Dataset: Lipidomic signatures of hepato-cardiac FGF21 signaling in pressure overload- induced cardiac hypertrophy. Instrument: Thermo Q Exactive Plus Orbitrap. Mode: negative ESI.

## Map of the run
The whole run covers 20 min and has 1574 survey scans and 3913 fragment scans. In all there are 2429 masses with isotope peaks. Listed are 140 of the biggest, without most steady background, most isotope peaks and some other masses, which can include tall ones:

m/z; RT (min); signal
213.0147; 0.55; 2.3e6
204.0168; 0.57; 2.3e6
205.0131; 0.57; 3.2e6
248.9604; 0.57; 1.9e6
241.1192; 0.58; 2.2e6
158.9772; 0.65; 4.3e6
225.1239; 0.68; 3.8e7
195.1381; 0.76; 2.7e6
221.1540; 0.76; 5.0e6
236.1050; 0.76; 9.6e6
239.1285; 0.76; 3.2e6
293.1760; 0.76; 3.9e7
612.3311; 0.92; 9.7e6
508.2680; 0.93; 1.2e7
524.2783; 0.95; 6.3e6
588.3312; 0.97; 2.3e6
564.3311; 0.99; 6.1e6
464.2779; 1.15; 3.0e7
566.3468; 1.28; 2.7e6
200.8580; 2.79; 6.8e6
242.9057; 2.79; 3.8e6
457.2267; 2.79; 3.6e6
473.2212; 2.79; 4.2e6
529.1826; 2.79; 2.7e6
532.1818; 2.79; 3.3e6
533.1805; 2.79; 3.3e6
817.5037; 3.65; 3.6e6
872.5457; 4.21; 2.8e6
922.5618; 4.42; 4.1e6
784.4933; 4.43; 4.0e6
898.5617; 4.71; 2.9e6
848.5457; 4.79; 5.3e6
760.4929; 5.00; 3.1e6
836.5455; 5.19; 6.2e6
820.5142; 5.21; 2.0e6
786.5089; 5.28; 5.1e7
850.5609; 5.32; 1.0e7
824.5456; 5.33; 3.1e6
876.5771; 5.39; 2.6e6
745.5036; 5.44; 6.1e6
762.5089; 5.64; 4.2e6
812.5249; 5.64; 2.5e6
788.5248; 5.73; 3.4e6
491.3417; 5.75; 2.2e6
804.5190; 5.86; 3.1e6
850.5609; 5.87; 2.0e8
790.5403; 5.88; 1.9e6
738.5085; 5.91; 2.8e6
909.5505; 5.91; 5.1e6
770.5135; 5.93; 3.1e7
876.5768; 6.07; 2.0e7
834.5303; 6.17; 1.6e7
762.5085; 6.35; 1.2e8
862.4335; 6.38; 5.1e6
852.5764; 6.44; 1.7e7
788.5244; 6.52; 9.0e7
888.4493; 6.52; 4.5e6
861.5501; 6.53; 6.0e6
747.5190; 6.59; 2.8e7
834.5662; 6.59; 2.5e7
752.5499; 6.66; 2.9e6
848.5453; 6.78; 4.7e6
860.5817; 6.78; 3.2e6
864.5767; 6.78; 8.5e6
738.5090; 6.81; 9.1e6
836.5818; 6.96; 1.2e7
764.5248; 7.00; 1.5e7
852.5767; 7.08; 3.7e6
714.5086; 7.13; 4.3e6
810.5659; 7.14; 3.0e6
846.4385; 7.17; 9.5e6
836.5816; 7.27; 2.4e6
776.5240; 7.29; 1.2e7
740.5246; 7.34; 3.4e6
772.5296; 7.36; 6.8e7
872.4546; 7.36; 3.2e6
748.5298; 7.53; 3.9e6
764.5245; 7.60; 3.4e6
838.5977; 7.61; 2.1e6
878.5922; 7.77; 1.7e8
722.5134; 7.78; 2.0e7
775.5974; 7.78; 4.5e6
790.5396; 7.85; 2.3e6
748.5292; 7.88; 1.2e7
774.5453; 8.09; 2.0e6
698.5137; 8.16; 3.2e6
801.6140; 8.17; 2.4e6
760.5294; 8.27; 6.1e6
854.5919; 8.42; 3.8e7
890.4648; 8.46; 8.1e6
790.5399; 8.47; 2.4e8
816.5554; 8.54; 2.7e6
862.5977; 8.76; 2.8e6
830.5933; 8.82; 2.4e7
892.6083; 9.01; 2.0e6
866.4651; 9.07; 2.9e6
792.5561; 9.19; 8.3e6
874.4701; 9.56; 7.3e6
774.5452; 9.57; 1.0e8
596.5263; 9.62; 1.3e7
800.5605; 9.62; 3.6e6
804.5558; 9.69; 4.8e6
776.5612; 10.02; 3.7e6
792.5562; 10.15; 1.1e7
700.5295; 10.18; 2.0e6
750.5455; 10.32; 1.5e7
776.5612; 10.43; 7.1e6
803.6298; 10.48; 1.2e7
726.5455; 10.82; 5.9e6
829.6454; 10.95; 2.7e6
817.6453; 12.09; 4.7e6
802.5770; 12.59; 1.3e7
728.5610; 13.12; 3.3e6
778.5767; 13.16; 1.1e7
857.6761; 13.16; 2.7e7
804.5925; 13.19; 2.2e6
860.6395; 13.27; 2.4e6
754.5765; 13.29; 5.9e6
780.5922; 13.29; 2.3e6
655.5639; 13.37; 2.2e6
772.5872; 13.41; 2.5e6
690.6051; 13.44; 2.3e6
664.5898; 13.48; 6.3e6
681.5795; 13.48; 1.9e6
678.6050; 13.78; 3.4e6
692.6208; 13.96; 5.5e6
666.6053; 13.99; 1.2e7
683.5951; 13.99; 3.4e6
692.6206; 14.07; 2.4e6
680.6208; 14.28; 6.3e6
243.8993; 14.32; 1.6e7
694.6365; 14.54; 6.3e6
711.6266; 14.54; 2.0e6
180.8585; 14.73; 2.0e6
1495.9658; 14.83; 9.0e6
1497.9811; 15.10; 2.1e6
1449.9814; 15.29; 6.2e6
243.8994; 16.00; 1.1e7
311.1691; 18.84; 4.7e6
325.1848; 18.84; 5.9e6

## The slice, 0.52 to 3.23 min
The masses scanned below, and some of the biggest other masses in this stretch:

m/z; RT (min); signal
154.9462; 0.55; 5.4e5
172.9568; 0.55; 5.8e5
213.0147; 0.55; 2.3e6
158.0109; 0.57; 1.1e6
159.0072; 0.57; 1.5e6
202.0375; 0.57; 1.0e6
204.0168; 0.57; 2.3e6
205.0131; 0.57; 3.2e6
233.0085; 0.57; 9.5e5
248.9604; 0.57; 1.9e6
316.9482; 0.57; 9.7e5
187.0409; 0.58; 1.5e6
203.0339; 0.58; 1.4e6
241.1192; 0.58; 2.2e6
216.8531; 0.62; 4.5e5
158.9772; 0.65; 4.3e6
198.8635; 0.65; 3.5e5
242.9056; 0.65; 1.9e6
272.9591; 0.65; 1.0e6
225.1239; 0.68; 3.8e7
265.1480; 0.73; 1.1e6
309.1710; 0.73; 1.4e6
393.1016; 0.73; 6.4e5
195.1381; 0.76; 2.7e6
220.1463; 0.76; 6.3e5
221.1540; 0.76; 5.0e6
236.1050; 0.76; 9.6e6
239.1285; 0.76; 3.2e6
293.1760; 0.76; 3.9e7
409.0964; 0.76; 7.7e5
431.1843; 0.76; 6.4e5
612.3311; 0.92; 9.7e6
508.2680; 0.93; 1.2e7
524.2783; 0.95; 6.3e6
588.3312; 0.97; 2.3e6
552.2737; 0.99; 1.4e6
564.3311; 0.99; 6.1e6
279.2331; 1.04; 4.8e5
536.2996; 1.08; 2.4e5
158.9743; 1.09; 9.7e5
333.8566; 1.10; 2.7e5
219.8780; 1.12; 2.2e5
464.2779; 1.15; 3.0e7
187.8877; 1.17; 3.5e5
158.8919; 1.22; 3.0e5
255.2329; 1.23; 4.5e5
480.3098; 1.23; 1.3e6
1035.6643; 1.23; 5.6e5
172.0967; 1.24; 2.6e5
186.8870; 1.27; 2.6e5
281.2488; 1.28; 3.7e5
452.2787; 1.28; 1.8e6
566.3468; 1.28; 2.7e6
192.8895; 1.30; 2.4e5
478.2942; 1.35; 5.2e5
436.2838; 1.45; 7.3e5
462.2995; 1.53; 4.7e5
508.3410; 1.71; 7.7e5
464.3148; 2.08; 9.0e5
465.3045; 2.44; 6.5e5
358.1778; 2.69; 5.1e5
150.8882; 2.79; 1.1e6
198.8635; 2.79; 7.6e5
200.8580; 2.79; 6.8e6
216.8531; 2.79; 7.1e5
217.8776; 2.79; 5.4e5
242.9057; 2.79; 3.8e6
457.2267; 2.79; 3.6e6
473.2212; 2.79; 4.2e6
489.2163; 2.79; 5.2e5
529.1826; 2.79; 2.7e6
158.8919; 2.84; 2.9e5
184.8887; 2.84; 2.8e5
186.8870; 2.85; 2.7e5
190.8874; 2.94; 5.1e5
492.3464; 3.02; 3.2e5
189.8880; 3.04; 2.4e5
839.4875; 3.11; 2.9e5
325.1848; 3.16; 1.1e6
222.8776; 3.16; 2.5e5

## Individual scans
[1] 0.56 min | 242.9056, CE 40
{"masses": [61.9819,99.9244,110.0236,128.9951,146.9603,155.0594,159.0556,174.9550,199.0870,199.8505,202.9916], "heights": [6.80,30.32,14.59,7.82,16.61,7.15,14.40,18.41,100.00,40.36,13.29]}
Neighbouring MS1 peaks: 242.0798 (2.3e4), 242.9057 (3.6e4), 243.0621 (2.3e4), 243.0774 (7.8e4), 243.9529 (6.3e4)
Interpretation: Likely inorganic or metal-containing ion. A better scan would help confirm this. Estimated probability 0.78. The spectrum may be mixed.

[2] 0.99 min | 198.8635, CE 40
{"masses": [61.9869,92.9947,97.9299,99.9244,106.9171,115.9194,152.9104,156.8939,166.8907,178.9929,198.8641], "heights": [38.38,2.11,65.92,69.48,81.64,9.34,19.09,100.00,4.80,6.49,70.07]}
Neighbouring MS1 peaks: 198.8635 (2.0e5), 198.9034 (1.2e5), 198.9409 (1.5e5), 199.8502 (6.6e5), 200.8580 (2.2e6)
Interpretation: Likely inorganic or metal-containing ion. Estimated probability 0.80. The spectrum may be mixed.

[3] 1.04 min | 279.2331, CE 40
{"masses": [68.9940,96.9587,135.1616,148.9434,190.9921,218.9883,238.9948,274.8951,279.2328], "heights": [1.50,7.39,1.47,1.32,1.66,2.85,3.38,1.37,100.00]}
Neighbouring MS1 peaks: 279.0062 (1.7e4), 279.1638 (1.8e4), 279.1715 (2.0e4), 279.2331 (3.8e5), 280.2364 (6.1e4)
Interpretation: Composition C18H31O2-; not identified further. Possibly formed in the source.

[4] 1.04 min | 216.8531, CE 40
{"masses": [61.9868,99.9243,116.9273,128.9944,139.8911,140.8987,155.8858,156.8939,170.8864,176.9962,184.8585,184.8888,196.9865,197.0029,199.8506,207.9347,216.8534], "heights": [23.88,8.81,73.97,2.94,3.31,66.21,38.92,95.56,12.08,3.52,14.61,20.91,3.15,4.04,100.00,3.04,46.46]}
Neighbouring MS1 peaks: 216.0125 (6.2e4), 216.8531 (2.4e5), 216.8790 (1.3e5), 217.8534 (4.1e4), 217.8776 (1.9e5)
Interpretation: Likely inorganic or metal-containing ion. Estimated probability 0.80.

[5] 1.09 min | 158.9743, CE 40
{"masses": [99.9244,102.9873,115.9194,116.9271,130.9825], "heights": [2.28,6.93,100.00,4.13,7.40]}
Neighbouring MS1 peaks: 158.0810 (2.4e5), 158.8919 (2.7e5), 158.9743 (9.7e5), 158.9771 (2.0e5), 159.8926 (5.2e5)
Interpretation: Likely inorganic or metal-containing ion. Estimated probability 0.80.

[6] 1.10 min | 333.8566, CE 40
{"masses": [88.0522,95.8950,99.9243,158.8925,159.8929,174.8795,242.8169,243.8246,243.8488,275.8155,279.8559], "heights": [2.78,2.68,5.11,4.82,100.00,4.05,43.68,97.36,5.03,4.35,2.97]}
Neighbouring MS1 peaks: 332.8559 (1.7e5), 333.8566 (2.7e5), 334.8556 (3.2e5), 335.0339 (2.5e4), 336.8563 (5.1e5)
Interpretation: Likely inorganic or metal-containing ion. Estimated probability 0.80.

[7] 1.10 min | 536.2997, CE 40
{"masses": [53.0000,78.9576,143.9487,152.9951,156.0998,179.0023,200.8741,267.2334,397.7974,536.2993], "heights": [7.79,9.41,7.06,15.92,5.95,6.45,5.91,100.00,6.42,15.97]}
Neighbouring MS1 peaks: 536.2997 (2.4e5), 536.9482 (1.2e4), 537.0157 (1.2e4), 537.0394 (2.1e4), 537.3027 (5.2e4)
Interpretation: Tentative composition C25H47NO9P-. Estimated probability 0.69. Likely class: Glycerophospholipids.
Assigned peaks:
- 152.9951: C3H6O5P-
- 267.2334: C17H31O2-
- 536.2993: C25H47NO9P- (precursor)

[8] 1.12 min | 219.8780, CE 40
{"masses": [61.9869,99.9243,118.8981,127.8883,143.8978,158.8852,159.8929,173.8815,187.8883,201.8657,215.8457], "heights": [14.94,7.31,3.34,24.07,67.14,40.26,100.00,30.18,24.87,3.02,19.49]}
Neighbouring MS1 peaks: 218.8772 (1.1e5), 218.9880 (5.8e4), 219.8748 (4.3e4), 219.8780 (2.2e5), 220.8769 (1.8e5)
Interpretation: Likely inorganic or metal-containing ion. Estimated probability 0.80.

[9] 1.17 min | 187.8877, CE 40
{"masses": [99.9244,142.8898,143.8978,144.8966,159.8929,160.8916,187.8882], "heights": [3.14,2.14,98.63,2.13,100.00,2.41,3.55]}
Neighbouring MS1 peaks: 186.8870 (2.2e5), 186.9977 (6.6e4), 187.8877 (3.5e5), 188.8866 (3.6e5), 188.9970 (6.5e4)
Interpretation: Likely inorganic or metal-containing ion. Estimated probability 0.80.

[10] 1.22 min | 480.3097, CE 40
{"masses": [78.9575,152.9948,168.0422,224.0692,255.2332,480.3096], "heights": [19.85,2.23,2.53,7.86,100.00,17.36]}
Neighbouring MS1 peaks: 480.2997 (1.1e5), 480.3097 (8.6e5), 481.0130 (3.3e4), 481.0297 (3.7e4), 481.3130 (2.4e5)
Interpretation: C23H47NO7P-; most likely C23H48NO7P as [M-H]-. No structure assigned. Estimated probability 0.99. Likely class: Glycerophospholipids.
Assigned peaks:
- 224.0692: C7H15NO5P-
- 255.2332: C16H31O2-
- 480.3096: C23H47NO7P- (precursor)

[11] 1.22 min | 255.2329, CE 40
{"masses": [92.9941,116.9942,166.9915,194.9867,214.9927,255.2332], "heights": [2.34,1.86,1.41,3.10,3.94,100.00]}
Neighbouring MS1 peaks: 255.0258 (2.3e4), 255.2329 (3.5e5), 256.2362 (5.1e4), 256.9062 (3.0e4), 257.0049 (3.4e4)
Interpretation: Comes out with scan 10, whose fragments include this mass, so it may be a piece formed before the scan. Going by this scan only: Composition C16H31O2-; not identified further. Possibly formed in the source.

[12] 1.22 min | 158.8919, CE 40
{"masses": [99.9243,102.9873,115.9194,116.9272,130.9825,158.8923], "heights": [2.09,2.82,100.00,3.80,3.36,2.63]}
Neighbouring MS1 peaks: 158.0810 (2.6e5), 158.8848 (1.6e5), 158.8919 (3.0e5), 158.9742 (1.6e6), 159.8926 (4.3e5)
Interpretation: Likely inorganic or metal-containing ion. Estimated probability 0.80. The spectrum may be mixed.

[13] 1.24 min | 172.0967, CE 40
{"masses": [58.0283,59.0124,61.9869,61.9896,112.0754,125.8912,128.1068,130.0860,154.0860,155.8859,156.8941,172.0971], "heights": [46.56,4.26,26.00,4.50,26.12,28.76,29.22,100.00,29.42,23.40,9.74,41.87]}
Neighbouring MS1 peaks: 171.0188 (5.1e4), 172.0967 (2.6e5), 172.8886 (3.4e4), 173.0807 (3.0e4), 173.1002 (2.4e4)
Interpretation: Tentative composition C8H14NO3-.

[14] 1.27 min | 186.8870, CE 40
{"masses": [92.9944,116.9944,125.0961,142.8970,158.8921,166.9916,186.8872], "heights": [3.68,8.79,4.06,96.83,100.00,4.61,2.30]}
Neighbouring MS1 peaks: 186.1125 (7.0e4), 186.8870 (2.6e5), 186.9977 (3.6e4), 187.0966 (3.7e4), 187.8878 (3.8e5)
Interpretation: Likely inorganic or metal-containing ion. Estimated probability 0.80.

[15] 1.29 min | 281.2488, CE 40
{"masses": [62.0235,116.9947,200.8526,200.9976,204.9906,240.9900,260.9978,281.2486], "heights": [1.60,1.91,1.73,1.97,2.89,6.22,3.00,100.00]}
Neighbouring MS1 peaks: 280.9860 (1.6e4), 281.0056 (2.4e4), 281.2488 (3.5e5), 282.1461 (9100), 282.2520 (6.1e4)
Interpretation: Composition C18H33O2-; not identified further. Possibly formed in the source.

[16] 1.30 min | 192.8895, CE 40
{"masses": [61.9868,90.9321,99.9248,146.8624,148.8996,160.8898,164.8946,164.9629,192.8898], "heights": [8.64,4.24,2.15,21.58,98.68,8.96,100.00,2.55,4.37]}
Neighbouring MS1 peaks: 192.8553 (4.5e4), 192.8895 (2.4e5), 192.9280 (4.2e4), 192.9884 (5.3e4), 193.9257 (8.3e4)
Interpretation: Likely inorganic or metal-containing ion. Estimated probability 0.80.

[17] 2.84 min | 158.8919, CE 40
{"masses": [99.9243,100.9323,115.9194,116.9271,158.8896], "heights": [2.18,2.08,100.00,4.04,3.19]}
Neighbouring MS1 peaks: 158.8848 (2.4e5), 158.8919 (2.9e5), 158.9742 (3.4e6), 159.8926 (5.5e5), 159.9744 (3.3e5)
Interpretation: Likely inorganic or metal-containing ion. Estimated probability 0.80. The spectrum may be mixed.

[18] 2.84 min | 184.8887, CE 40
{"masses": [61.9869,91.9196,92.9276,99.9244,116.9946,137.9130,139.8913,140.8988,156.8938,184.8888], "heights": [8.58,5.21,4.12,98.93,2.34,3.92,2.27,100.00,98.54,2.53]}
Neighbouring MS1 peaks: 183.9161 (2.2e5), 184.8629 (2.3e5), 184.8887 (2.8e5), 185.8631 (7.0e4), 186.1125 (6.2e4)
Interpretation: Likely inorganic or metal-containing ion. Estimated probability 0.80. The spectrum may be mixed.

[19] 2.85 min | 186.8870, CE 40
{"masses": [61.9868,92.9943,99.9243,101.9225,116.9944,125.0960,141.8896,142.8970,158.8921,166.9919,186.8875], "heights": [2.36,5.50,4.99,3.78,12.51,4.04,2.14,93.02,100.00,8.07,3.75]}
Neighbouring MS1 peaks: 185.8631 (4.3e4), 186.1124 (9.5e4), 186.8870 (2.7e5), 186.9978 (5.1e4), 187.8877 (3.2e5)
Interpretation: Likely inorganic or metal-containing ion. Estimated probability 0.80.

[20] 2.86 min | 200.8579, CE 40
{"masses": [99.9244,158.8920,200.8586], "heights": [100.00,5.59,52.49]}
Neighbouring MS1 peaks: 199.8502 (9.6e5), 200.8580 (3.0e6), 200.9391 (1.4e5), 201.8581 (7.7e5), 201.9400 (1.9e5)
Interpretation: Likely inorganic or metal-containing ion. Estimated probability 0.80.

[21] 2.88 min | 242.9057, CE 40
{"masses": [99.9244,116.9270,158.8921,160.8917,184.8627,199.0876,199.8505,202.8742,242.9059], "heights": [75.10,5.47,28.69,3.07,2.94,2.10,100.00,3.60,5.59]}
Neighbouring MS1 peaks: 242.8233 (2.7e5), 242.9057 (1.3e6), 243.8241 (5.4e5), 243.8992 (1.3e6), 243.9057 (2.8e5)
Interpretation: Likely inorganic or metal-containing ion. Estimated probability 0.80.

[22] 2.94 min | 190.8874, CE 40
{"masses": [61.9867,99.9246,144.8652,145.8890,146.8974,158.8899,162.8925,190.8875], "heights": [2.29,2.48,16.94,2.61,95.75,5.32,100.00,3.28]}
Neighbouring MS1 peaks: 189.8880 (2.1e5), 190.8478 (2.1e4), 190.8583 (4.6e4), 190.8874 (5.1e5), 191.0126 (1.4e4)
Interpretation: Likely inorganic or metal-containing ion. Estimated probability 0.80.

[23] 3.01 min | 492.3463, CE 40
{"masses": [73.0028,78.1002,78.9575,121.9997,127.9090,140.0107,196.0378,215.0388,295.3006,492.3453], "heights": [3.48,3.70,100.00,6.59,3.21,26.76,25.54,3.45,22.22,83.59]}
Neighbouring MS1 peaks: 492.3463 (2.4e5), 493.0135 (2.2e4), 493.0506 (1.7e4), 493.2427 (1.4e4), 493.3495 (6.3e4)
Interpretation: Tentative composition C25H51NO6P-. This spectrum alone may not be enough to confirm it.

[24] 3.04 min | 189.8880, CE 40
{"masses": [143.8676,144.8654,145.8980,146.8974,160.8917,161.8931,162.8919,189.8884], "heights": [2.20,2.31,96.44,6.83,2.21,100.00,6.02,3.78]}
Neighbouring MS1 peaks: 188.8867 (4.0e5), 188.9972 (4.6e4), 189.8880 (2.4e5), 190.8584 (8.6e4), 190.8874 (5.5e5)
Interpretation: Likely inorganic or metal-containing ion. Estimated probability 0.80.

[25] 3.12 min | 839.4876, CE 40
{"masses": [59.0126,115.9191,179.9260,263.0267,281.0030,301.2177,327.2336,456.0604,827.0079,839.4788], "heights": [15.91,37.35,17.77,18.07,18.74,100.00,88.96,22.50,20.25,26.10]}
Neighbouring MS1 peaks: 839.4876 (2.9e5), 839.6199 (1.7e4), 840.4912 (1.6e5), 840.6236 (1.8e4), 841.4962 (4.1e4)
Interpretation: Tentative composition C48H72O10P-.
Assigned peaks:
- 301.2177: C20H29O2-
- 327.2336: C22H31O2-
- 456.0604: C22H17O9P-•
- 839.4788: C48H72O10P- (precursor)

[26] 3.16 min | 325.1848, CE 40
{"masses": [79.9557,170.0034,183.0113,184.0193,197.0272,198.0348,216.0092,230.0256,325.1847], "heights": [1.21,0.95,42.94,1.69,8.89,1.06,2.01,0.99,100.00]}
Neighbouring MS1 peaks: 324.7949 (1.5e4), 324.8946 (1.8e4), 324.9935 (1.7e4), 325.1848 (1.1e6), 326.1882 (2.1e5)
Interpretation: [M-H]- of C18H30O3S; a weak lead is 4-dodecan-6-ylbenzenesulfonic acid, CCCCCCC(CCCCC)c1ccc(S(=O)(=O)O)cc1 or something close to it. Estimated probability 0.52. Likely class: Benzene and substituted derivatives.
Assigned peaks:
- 183.0113: C8H7O3S- (C10H22 lost)
- 197.0272: C9H9O3S- (C9H20 lost)
- 325.1847: C18H29O3S- (precursor)

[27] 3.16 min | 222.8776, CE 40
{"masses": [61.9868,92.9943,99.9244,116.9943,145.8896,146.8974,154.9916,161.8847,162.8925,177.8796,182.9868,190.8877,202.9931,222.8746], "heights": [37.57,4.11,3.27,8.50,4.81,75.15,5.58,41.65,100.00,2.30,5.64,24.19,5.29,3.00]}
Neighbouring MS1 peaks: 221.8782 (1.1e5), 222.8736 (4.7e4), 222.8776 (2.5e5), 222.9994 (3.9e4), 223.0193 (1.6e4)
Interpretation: Likely inorganic or metal-containing ion. Estimated probability 0.80.

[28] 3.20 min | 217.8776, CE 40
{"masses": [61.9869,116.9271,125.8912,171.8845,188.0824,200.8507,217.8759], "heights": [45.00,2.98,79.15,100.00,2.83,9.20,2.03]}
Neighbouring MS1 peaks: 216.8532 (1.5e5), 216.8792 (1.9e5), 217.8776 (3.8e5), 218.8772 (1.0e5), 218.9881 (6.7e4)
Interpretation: Likely inorganic or metal-containing ion. Estimated probability 0.80.

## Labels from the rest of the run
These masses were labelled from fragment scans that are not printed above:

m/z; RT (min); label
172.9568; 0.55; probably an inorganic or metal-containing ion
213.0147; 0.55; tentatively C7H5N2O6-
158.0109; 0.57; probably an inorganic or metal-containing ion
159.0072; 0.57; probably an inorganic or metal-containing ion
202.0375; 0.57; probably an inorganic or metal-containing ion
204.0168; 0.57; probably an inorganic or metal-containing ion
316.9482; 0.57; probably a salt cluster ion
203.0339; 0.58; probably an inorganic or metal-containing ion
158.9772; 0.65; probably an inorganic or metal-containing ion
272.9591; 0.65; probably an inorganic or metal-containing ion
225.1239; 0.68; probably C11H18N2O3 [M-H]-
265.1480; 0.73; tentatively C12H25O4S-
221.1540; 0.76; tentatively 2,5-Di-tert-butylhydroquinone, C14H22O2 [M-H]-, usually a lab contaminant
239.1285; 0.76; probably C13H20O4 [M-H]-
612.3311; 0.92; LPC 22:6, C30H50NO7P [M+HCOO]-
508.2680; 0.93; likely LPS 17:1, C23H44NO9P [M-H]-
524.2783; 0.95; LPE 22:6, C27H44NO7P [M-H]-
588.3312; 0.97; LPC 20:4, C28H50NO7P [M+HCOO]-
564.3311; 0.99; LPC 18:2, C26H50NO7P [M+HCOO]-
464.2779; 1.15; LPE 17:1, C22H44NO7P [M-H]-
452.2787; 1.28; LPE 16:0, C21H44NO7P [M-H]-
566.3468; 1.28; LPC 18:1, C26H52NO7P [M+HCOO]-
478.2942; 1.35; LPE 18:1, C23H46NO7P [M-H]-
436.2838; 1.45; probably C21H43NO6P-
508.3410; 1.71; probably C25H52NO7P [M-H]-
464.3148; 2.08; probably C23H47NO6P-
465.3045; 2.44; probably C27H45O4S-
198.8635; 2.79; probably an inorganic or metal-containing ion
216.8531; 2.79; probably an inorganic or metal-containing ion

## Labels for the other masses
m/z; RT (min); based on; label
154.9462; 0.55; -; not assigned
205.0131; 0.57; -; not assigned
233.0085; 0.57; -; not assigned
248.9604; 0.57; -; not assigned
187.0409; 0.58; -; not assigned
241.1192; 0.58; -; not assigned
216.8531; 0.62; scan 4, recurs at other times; probably an inorganic or metal-containing ion (perhaps background, or a peak's tail)
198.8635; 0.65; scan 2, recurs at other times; probably an inorganic or metal-containing ion (perhaps background, or a peak's tail)
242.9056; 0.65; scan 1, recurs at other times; probably an inorganic or metal-containing ion (perhaps background, or a peak's tail)
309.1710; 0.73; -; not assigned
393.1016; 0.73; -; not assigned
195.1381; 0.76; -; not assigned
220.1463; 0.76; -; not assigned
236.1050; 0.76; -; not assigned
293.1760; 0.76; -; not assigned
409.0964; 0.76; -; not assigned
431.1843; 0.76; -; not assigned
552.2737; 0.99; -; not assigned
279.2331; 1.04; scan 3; probably C18H31O2-
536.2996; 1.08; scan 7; tentatively C25H47NO9P-
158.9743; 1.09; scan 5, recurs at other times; probably an inorganic or metal-containing ion (perhaps background, or a peak's tail)
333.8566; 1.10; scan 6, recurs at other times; probably an inorganic or metal-containing ion (perhaps background, or a peak's tail)
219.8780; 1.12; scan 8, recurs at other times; probably an inorganic or metal-containing ion (perhaps background, or a peak's tail)
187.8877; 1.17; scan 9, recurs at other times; probably an inorganic or metal-containing ion (perhaps background, or a peak's tail)
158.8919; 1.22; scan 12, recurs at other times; probably an inorganic or metal-containing ion (perhaps background, or a peak's tail)
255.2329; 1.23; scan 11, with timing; C16H31O2-, probably an in-source fragment of the molecule that gives 480.3098 (C23H48NO7P)
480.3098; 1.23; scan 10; probably C23H48NO7P [M-H]-
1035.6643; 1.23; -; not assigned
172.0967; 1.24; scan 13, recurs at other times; tentatively C8H14NO3- (perhaps background, or a peak's tail)
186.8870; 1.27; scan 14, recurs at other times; probably an inorganic or metal-containing ion (perhaps background, or a peak's tail)
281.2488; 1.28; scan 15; probably C18H33O2-
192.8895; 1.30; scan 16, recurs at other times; probably an inorganic or metal-containing ion (perhaps background, or a peak's tail)
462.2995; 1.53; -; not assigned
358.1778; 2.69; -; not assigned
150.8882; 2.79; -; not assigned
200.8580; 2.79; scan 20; probably an inorganic or metal-containing ion
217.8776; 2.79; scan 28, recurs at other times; probably an inorganic or metal-containing ion (perhaps background, or a peak's tail)
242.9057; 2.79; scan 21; probably an inorganic or metal-containing ion
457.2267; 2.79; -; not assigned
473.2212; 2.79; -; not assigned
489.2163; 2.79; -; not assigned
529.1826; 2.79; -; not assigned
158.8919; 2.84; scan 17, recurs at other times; probably an inorganic or metal-containing ion (perhaps background, or a peak's tail)
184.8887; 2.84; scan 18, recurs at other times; probably an inorganic or metal-containing ion (perhaps background, or a peak's tail)
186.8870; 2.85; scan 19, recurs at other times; probably an inorganic or metal-containing ion (perhaps background, or a peak's tail)
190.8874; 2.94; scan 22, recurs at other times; probably an inorganic or metal-containing ion (perhaps background, or a peak's tail)
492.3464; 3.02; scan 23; tentatively C25H51NO6P-
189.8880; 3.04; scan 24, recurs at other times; probably an inorganic or metal-containing ion (perhaps background, or a peak's tail)
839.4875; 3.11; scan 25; tentatively C48H72O10P-
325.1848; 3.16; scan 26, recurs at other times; tentatively 4-dodecan-6-ylbenzenesulfonic acid or an isomer, C18H30O3S [M-H]-, usually a lab contaminant (perhaps background, or a peak's tail)
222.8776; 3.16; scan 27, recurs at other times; probably an inorganic or metal-containing ion (perhaps background, or a peak's tail)

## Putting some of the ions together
- At 1.23 min, 2 masses probably come from one molecule, C23H48NO7P: 480.3098 [M-H]- and 255.2329 fragment.